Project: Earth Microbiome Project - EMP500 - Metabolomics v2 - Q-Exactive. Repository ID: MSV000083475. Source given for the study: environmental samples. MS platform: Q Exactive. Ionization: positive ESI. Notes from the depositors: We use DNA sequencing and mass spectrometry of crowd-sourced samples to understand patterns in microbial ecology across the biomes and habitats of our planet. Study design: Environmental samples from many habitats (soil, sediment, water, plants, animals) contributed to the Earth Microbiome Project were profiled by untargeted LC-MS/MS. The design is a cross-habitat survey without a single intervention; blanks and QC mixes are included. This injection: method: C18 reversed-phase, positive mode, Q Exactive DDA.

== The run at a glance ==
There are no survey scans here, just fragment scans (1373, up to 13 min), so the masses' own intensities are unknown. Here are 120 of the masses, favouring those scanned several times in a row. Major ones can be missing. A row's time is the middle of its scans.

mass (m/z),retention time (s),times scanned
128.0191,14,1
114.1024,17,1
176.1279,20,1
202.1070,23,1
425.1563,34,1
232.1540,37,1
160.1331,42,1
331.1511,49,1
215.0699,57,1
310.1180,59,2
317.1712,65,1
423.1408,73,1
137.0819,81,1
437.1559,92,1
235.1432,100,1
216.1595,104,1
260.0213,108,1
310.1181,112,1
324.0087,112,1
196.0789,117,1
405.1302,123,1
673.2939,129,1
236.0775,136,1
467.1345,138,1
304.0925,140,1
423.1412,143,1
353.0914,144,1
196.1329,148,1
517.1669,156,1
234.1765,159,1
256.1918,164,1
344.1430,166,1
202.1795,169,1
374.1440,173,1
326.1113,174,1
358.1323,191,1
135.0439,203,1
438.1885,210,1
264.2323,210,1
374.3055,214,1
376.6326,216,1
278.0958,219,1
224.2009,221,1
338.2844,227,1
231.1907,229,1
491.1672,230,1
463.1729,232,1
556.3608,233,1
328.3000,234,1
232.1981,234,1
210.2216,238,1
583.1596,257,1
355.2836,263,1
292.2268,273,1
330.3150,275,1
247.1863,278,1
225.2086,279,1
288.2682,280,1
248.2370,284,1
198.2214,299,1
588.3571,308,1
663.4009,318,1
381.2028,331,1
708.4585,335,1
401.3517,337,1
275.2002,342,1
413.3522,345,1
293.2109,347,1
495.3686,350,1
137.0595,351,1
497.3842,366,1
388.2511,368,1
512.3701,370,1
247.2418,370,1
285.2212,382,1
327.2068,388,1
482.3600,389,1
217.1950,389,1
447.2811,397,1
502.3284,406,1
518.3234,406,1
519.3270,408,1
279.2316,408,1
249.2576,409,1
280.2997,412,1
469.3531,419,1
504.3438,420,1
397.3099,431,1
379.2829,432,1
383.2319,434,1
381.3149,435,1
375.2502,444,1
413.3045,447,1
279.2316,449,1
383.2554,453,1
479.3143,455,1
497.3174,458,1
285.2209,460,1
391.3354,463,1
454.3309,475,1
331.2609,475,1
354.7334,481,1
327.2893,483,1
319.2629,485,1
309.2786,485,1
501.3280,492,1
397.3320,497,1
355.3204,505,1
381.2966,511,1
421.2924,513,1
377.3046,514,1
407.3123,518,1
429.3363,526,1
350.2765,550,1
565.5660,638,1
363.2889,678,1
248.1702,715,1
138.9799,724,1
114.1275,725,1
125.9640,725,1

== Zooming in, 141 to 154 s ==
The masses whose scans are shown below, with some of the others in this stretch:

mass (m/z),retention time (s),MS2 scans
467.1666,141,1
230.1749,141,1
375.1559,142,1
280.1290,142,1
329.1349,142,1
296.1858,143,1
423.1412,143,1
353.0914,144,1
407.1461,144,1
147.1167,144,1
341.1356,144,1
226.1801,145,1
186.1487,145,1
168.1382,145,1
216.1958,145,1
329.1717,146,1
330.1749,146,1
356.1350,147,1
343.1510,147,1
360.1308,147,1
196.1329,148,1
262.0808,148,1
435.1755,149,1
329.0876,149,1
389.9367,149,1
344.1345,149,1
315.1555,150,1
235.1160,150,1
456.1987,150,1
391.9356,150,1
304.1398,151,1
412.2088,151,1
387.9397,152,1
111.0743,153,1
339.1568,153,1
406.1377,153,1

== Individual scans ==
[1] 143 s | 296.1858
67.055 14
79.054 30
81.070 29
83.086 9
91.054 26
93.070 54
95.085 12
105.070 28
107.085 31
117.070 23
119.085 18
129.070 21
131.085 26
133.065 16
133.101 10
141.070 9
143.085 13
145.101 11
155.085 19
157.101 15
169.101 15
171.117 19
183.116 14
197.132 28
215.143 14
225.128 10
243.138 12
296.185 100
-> Ion formula C16H26NO4+; adduct and structure open. Confidence 0.97.
Peak formulas, by exact mass: 296.185: C16H26NO4+ (precursor); 243.138: C16H19O2+ (loss of 2 H2O + NH3); 225.128: C16H17O+; 215.143: C15H19O+; 197.132: C15H17+; 183.116: C14H15+; 171.117: C13H15+; 169.101: C13H13+; 157.101: C12H13+; 155.085: C12H11+; 145.101: C11H13+; 143.085: C11H11+; 141.070: C11H9+; 133.101: C10H13+; 133.065: C9H9O+; 131.085: C10H11+; 129.070: C10H9+; 119.085: C9H11+; 117.070: C9H9+; 107.085: C8H11+; 105.070: C8H9+; 95.085: C7H11+; 93.070: C7H9+; 91.054: C7H7+; 83.086: C6H11+; 81.070: C6H9+; 79.054: C6H7+; 67.055: C5H7+
Candidates for C16H22O4 [M+NH4]+, with the chance of each: 7-oxobrefeldin A, CC1CCCC=CC2CC(=O)CC2C(O)C=CC(=O)O1 0.29; O=C1CC2C(C#CC(O)C3CCCC3)C(O)CCC12O 0.05; CC#CCCC(C)(O)C=CC1C(O)CC2OC(=O)CC21 0.05; C=C1C(=O)OC2C=C(C)C(O)CCC3(C)CC3C(O)C12 0.04; something else 0.57

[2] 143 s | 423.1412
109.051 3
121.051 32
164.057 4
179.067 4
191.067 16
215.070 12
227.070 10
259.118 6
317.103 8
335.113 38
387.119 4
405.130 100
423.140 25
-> Candidate ion formulas, none certain: C20H19N6O5+ 0.70. If right, neutral C20H18N6O5, [M+H]+. If C20H19N6O5+: assigned product ions: 405.130 C20H17N6O4+, 335.113 C18H15N4O3+, 317.103 C18H13N4O2+, 259.118 C13H15N4O2+, 227.070 C14H11O3+, 215.070 C13H11O3+, 191.067 C7H7N6O+, 121.051 C5H5N4+. Losses from the precursor: H2O to 405.130.

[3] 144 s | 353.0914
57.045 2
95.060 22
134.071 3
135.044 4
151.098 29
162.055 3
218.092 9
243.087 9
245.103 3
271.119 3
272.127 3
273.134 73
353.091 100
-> Candidate ion formulas, none certain: C14H17N4O5S+ 0.52. If right, neutral C14H16N4O5S, [M+H]+. If C14H17N4O5S+: fragments: 273.134 C14H17N4O2+, 271.119 C14H15N4O2+, 245.103 C12H13N4O2+, 243.087 C12H11N4O2+, 218.092 C11H12N3O2+, 151.098 C7H11N4+, 135.044 C8H7O2+, 95.060 C5H7N2+. Losses from the precursor: SO3 to 273.134.

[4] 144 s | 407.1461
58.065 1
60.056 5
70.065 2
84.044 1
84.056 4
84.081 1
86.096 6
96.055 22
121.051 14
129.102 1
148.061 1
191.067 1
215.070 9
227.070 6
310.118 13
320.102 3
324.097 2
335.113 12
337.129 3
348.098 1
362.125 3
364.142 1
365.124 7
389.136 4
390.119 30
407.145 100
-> Candidate ion formulas, none certain: C20H19N6O4+ 0.81. If right, neutral C20H18N6O4, [M+H]+. If C20H19N6O4+: peaks explained: 390.119 C20H16N5O4+, 389.136 C20H17N6O3+, 365.124 C19H17N4O4+, 362.125 C19H16N5O3+, 348.098 C19H14N3O4+, 337.129 C18H17N4O3+, 335.113 C18H15N4O3+, 324.097 C17H14N3O4+, 320.102 C18H14N3O3+, 310.118 C17H16N3O3+, 227.070 C14H11O3+, 215.070 C13H11O3+, 121.051 C5H5N4+, 96.055 C4H6N3+, 84.081 C5H10N+, 84.056 C3H6N3+, 70.065 C4H8N+. Losses from the precursor: NH3 to 390.119, H2O to 389.136, CH3NO to 362.125.

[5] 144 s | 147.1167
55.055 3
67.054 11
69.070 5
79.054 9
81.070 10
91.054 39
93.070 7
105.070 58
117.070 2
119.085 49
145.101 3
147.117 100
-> Ion formula C11H15+; adduct and structure open. Confidence 1.00.
Peak formulas, by exact mass: 147.117: C11H15+ (precursor); 119.085: C9H11+ (loss of C2H4); 105.070: C8H9+ (loss of C3H6); 93.070: C7H9+ (loss of C4H6); 91.054: C7H7+ (loss of C4H8); 81.070: C6H9+ (loss of C5H6); 79.054: C6H7+ (loss of C5H8); 69.070: C5H9+ (loss of C6H6); 67.054: C5H7+ (loss of C6H8); 55.055: C4H7+ (loss of C7H8)

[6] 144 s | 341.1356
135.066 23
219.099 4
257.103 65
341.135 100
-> Likely formula C16H16N6O3 ([M+H]+, ion C16H17N6O3+). Confidence 0.74.
Peak formulas, by exact mass: 341.135: C16H17N6O3+ (precursor); 257.103: C13H13N4O2+ (loss of C3H4N2O); 219.099: C9H11N6O+; 135.066: C6H7N4+
Candidates for C16H16N6O3 [M+H]+, with the chance of each: clathridimine, CN1C(=N)NC(=Nc2nc(Cc3ccc4c(c3)OCO4)cn2C)C1=O 0.14; Cc1noc(CNc2ncc(Cc3ccc4c(c3)OCO4)c(N)n2)n1 (in silico) 0.05; something else 0.81

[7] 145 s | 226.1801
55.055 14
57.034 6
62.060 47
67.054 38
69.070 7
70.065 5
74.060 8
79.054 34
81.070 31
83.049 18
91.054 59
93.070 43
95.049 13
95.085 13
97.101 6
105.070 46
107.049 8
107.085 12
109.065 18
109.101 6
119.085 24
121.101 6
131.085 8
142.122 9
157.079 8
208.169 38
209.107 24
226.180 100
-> Ion formula C13H24NO2+; adduct and structure open. Confidence 0.93.
Peak formulas, by exact mass: 226.180: C13H24NO2+ (precursor); 208.169: C13H22NO+ (loss of H2O); 142.122: C8H16NO+ (loss of C5H8O); 131.085: C10H11+; 119.085: C9H11+; 109.101: C8H13+; 109.065: C7H9O+; 107.085: C8H11+; 107.049: C7H7O+; 105.070: C8H9+; 97.101: C7H13+; 95.085: C7H11+; 95.049: C6H7O+; 93.070: C7H9+; 91.054: C7H7+; 83.049: C5H7O+; 81.070: C6H9+; 79.054: C6H7+; 74.060: C3H8NO+; 70.065: C4H8N+; 69.070: C5H9+; 67.054: C5H7+; 62.060: C2H8NO+; 57.034: C3H5O+; 55.055: C4H7+

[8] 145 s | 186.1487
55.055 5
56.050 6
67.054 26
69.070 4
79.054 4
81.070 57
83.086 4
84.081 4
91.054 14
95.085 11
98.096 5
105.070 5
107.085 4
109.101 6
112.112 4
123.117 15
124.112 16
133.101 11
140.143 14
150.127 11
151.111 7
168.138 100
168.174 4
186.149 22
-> Likely formula C10H19NO2 ([M+H]+, ion C10H20NO2+). Confidence 0.93.
Peak formulas, by exact mass: 186.149: C10H20NO2+ (precursor); 168.138: C10H18NO+ (loss of H2O); 151.111: C10H15O+ (loss of H2O + NH3); 150.127: C10H16N+ (loss of 2 H2O); 140.143: C9H18N+ (loss of CH2O2); 133.101: C10H13+ (loss of 2 H2O + NH3); 124.112: C8H14N+ (loss of C2H6O2); 123.117: C9H15+ (loss of CH5NO2); 112.112: C7H14N+ (loss of C3H6O2); 109.101: C8H13+ (loss of C2H7NO2); 105.070: C8H9+; 98.096: C6H12N+ (loss of C4H8O2); 95.085: C7H11+ (loss of C3H9NO2); 91.054: C7H7+; 83.086: C6H11+; 81.070: C6H9+; 67.054: C5H7+; 56.050: C3H6N+; 55.055: C4H7+

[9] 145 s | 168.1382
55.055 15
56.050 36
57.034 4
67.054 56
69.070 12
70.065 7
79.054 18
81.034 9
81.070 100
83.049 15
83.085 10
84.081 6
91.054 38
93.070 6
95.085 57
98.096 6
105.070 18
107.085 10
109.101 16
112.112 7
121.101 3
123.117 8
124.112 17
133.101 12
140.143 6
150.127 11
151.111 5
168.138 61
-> Appears at about the same time as scan 8, and together they fit one molecule, C10H19NO2, as [M+H]+ there and [M+H-H2O]+ here. So this ion is probably C10H18NO+.
Peak formulas, by exact mass: 168.138: C10H18NO+ (precursor); 151.111: C10H15O+ (loss of NH3); 150.127: C10H16N+ (loss of H2O); 140.143: C9H18N+ (loss of CO); 133.101: C10H13+ (loss of H2O + NH3); 124.112: C8H14N+ (loss of C2H4O); 123.117: C9H15+ (loss of CH3NO); 112.112: C7H14N+ (loss of C3H4O); 109.101: C8H13+ (loss of C2H5NO); 107.085: C8H11+ (loss of C2H7NO); 105.070: C8H9+; 98.096: C6H12N+ (loss of C4H6O); 95.085: C7H11+ (loss of C3H7NO); 93.070: C7H9+ (loss of C3H9NO); 91.054: C7H7+; 84.081: C5H10N+ (loss of C5H8O); 83.085: C6H11+ (loss of C4H7NO); 83.049: C5H7O+ (loss of C5H11N); 81.070: C6H9+ (loss of C4H9NO); 81.034: C5H5O+ (loss of C5H13N); 79.054: C6H7+ (loss of C4H11NO); 70.065: C4H8N+ (loss of C6H10O); 69.070: C5H9+ (loss of C5H9NO); 67.054: C5H7+; 56.050: C3H6N+; 55.055: C4H7+

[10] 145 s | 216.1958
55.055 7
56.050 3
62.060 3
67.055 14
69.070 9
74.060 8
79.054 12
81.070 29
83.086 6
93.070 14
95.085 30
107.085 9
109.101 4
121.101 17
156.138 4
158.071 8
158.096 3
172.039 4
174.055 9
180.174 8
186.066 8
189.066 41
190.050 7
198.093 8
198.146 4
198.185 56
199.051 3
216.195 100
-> Likely formula C12H25NO2 ([M+H]+, ion C12H26NO2+). Confidence 0.82.
Peak formulas, by exact mass: 216.195: C12H26NO2+ (precursor); 198.185: C12H24NO+ (loss of H2O); 180.174: C12H22N+ (loss of 2 H2O); 156.138: C9H18NO+ (loss of C3H8O); 109.101: C8H13+; 107.085: C8H11+; 95.085: C7H11+; 93.070: C7H9+; 83.086: C6H11+; 81.070: C6H9+; 79.054: C6H7+; 74.060: C3H8NO+; 69.070: C5H9+; 67.055: C5H7+; 62.060: C2H8NO+; 56.050: C3H6N+; 55.055: C4H7+

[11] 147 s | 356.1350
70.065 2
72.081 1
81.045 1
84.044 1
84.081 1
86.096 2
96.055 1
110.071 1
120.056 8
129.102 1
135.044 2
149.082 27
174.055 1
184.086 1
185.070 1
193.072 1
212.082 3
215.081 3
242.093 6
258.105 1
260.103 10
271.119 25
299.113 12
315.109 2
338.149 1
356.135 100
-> Candidate ion formulas, none certain: C17H18N5O4+ 0.57. If right, neutral C17H17N5O4, [M+H]+. If C17H18N5O4+: fragments: 315.109 C15H15N4O4+, 299.113 C15H15N4O3+, 271.119 C14H15N4O2+, 260.103 C13H14N3O3+, 242.093 C13H12N3O2+, 215.081 C12H11N2O2+, 212.082 C12H10N3O+, 193.072 C8H9N4O2+, 174.055 C10H8NO2+, 149.082 C7H9N4+, 135.044 C8H7O2+, 120.056 C6H6N3+, 110.071 C5H8N3+, 86.096 C5H12N+, 84.044 C4H6NO+, 81.045 C4H5N2+, 72.081 C4H10N+, 70.065 C4H8N+.

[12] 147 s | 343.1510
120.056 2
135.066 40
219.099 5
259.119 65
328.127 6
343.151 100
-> Candidate ion formulas, none certain: C16H19N6O3+ 0.47. Small ions: 135.066 C6H7N4+.

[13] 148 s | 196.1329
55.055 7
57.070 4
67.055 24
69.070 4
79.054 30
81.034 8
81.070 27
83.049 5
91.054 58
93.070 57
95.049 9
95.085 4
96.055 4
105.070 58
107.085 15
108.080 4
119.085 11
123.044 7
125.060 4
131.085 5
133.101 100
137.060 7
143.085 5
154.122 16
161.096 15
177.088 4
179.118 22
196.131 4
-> Ion formula C11H18NO2+; adduct and structure open. Confidence 0.99.
Peak formulas, by exact mass: 196.131: C11H18NO2+ (precursor); 161.096: C11H13O+ (loss of H2O + NH3); 154.122: C9H16NO+ (loss of C2H2O); 143.085: C11H11+ (loss of 2 H2O + NH3); 137.060: C8H9O2+ (loss of C3H9N); 133.101: C10H13+ (loss of CH5NO2); 131.085: C10H11+; 123.044: C7H7O2+ (loss of C4H11N); 119.085: C9H11+ (loss of C2H7NO2); 107.085: C8H11+ (loss of C3H7NO2); 105.070: C8H9+ (loss of C3H9NO2); 95.085: C7H11+; 95.049: C6H7O+; 93.070: C7H9+; 91.054: C7H7+; 83.049: C5H7O+; 81.070: C6H9+; 81.034: C5H5O+; 79.054: C6H7+; 69.070: C5H9+; 67.055: C5H7+; 57.070: C4H9+; 55.055: C4H7+

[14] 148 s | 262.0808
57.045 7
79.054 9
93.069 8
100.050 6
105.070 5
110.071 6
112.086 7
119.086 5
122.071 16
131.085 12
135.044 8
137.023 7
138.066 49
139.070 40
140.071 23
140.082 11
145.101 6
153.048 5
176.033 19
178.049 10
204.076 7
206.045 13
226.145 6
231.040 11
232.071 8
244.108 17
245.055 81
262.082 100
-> Reads as calcium adduct ion (CaC6H19N2O5Na+). Confidence 0.52.

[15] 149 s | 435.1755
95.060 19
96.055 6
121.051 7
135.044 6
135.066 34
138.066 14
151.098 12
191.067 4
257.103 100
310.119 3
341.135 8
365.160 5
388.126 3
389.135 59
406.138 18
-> Small ions: 151.098 C7H11N4+, 138.066 C6H8N3O+, 135.066 C6H7N4+, 121.051 C5H5N4+, 96.055 C4H6N3+, 95.060 C5H7N2+.

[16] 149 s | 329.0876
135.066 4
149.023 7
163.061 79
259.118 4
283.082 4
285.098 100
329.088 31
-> Ion formula probably C15H13N4O5+. Confidence 0.73.
Peak formulas, by exact mass: 329.088: C15H13N4O5+ (precursor); 285.098: C14H13N4O3+ (loss of CO2); 283.082: C14H11N4O3+ (loss of CH2O2); 163.061: C7H7N4O+; 149.023: C8H5O3+

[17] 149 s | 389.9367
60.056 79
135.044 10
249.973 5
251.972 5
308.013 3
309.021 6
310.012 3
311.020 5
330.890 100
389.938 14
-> Ion formula probably C11H12Br2N5O+. The selected precursor is its M+2 isotope peak.

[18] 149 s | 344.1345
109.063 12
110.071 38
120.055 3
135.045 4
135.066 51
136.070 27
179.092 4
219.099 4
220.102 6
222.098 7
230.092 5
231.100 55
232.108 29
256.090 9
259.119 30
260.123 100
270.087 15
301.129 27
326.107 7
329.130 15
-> Losses from the precursor: HNCO to 301.129. Small ions: 135.066 C6H7N4+, 110.071 C5H8N3+. Possible markers: 110.071 (histidine immonium).

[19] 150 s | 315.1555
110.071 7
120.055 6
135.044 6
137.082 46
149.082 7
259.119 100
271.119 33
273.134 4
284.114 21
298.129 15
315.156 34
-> Likely formula C15H18N6O2 ([M+H]+, ion C15H19N6O2+). Confidence 0.84. Class: Benzodioxoles.
Peak formulas, by exact mass: 315.156: C15H19N6O2+ (precursor); 298.129: C15H16N5O2+ (loss of NH3); 284.114: C14H14N5O2+ (loss of CH5N); 271.119: C14H15N4O2+ (loss of CH4N2); 259.119: C13H15N4O2+ (loss of C2H4N2); 149.082: C7H9N4+; 137.082: C6H9N4+; 135.044: C8H7O2+; 120.055: C6H6N3+; 110.071: C5H8N3+

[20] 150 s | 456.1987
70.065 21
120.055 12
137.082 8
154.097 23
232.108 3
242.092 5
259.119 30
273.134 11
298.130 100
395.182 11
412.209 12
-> Candidate ion formulas, none certain: C21H26N7O5+ 0.38. Losses from the precursor: CO2 to 412.209. Small ions: 154.097 C7H12N3O+, 137.082 C6H9N4+, 120.055 C6H6N3+, 70.065 C4H8N+. Possible markers: 70.065 (proline immonium).

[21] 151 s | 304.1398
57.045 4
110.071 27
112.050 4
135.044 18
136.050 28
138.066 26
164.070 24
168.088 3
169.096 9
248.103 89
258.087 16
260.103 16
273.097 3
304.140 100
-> Likely formula C14H17N5O3 ([M+H]+, ion C14H18N5O3+). Confidence 0.70.
Peak formulas, by exact mass: 304.140: C14H18N5O3+ (precursor); 260.103: C13H14N3O3+ (loss of CH4N2); 258.087: C13H12N3O3+ (loss of CH6N2); 248.103: C12H14N3O3+ (loss of C2H4N2); 169.096: C6H11N5O+•; 164.070: C9H10NO2+; 138.066: C6H8N3O+; 136.050: C6H6N3O+; 135.044: C8H7O2+; 112.050: C4H6N3O+; 110.071: C5H8N3+; 57.045: C2H5N2+

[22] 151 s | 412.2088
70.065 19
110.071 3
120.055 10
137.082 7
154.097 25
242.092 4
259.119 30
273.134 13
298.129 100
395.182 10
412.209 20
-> Ion formula probably C20H26N7O3+. Confidence 0.76.
Peak formulas, by exact mass: 412.209: C20H26N7O3+ (precursor); 395.182: C20H23N6O3+ (loss of NH3); 298.129: C15H16N5O2+; 273.134: C14H17N4O2+; 259.119: C13H15N4O2+; 154.097: C7H12N3O+; 137.082: C6H9N4+; 120.055: C6H6N3+; 70.065: C4H8N+

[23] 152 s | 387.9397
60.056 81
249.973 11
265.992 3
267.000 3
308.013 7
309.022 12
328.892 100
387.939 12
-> Likely formula C11H11Br2N5O ([M+H]+, ion C11H12Br2N5O+). Confidence 0.97. Class: Carboxylic acids and derivatives.
Peak formulas, by exact mass: 387.939: C11H12Br2N5O+ (precursor); 328.892: C10H7Br2N2O+ (loss of CH5N3); 309.022: C11H12BrN5O+•; 308.013: C11H11BrN5O+ (loss of HBr); 249.973: C10H7BrN2O+•
Candidates for C11H11Br2N5O [M+H]+, with the chance of each: cylindradine A, NC1=NC2c3[nH]c(Br)c(Br)c3C(=O)N3CCCC23N1 0.17; Dibromoisophakellin, N=C1NC2c3c([nH]c(Br)c3Br)C(=O)N3CCCC23N1 0.13; Dibromophakellin - CASMI2016 Category 1 - Challenge 6, NC1=NC2n3c(cc(Br)c3Br)C(=O)N3CCCC23N1 0.06; something else 0.64

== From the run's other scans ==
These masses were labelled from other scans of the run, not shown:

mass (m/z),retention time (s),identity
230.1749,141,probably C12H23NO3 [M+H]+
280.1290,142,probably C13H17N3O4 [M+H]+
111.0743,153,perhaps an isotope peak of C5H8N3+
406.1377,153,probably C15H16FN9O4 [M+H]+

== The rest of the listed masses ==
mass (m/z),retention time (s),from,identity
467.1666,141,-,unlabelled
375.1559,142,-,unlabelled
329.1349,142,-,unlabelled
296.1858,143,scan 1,C16H26NO4+
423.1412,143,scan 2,unlabelled
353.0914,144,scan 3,unlabelled
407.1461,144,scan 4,unlabelled
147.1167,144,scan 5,C11H15+
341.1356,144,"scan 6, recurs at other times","probably C16H16N6O3 [M+H]+ (perhaps background, or a peak's tail)"
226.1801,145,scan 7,C13H24NO2+
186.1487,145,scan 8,probably C10H19NO2 [M+H]+
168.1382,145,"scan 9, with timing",probably [M+H-H2O]+ of the molecule that gives 186.1487 (C10H19NO2)
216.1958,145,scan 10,probably C12H25NO2 [M+H]+
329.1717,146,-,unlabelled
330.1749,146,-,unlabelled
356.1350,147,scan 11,unlabelled
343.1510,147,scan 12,unlabelled
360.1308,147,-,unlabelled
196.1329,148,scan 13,C11H18NO2+
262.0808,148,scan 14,probably a calcium adduct ion
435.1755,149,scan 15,unlabelled
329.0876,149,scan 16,tentatively C15H13N4O5+
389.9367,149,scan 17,perhaps an isotope peak of C11H12Br2N5O+
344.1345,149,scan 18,unlabelled
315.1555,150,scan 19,probably C15H18N6O2 [M+H]+
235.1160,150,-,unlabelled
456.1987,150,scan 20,unlabelled
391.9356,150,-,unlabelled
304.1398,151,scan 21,probably C14H17N5O3 [M+H]+
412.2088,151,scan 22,tentatively C20H26N7O3+
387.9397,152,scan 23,probably C11H11Br2N5O [M+H]+
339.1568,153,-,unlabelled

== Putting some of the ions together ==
- At 145 s, 2 masses probably come from one molecule, C10H19NO2: 186.1487 [M+H]+ and 168.1382 [M+H-H2O]+.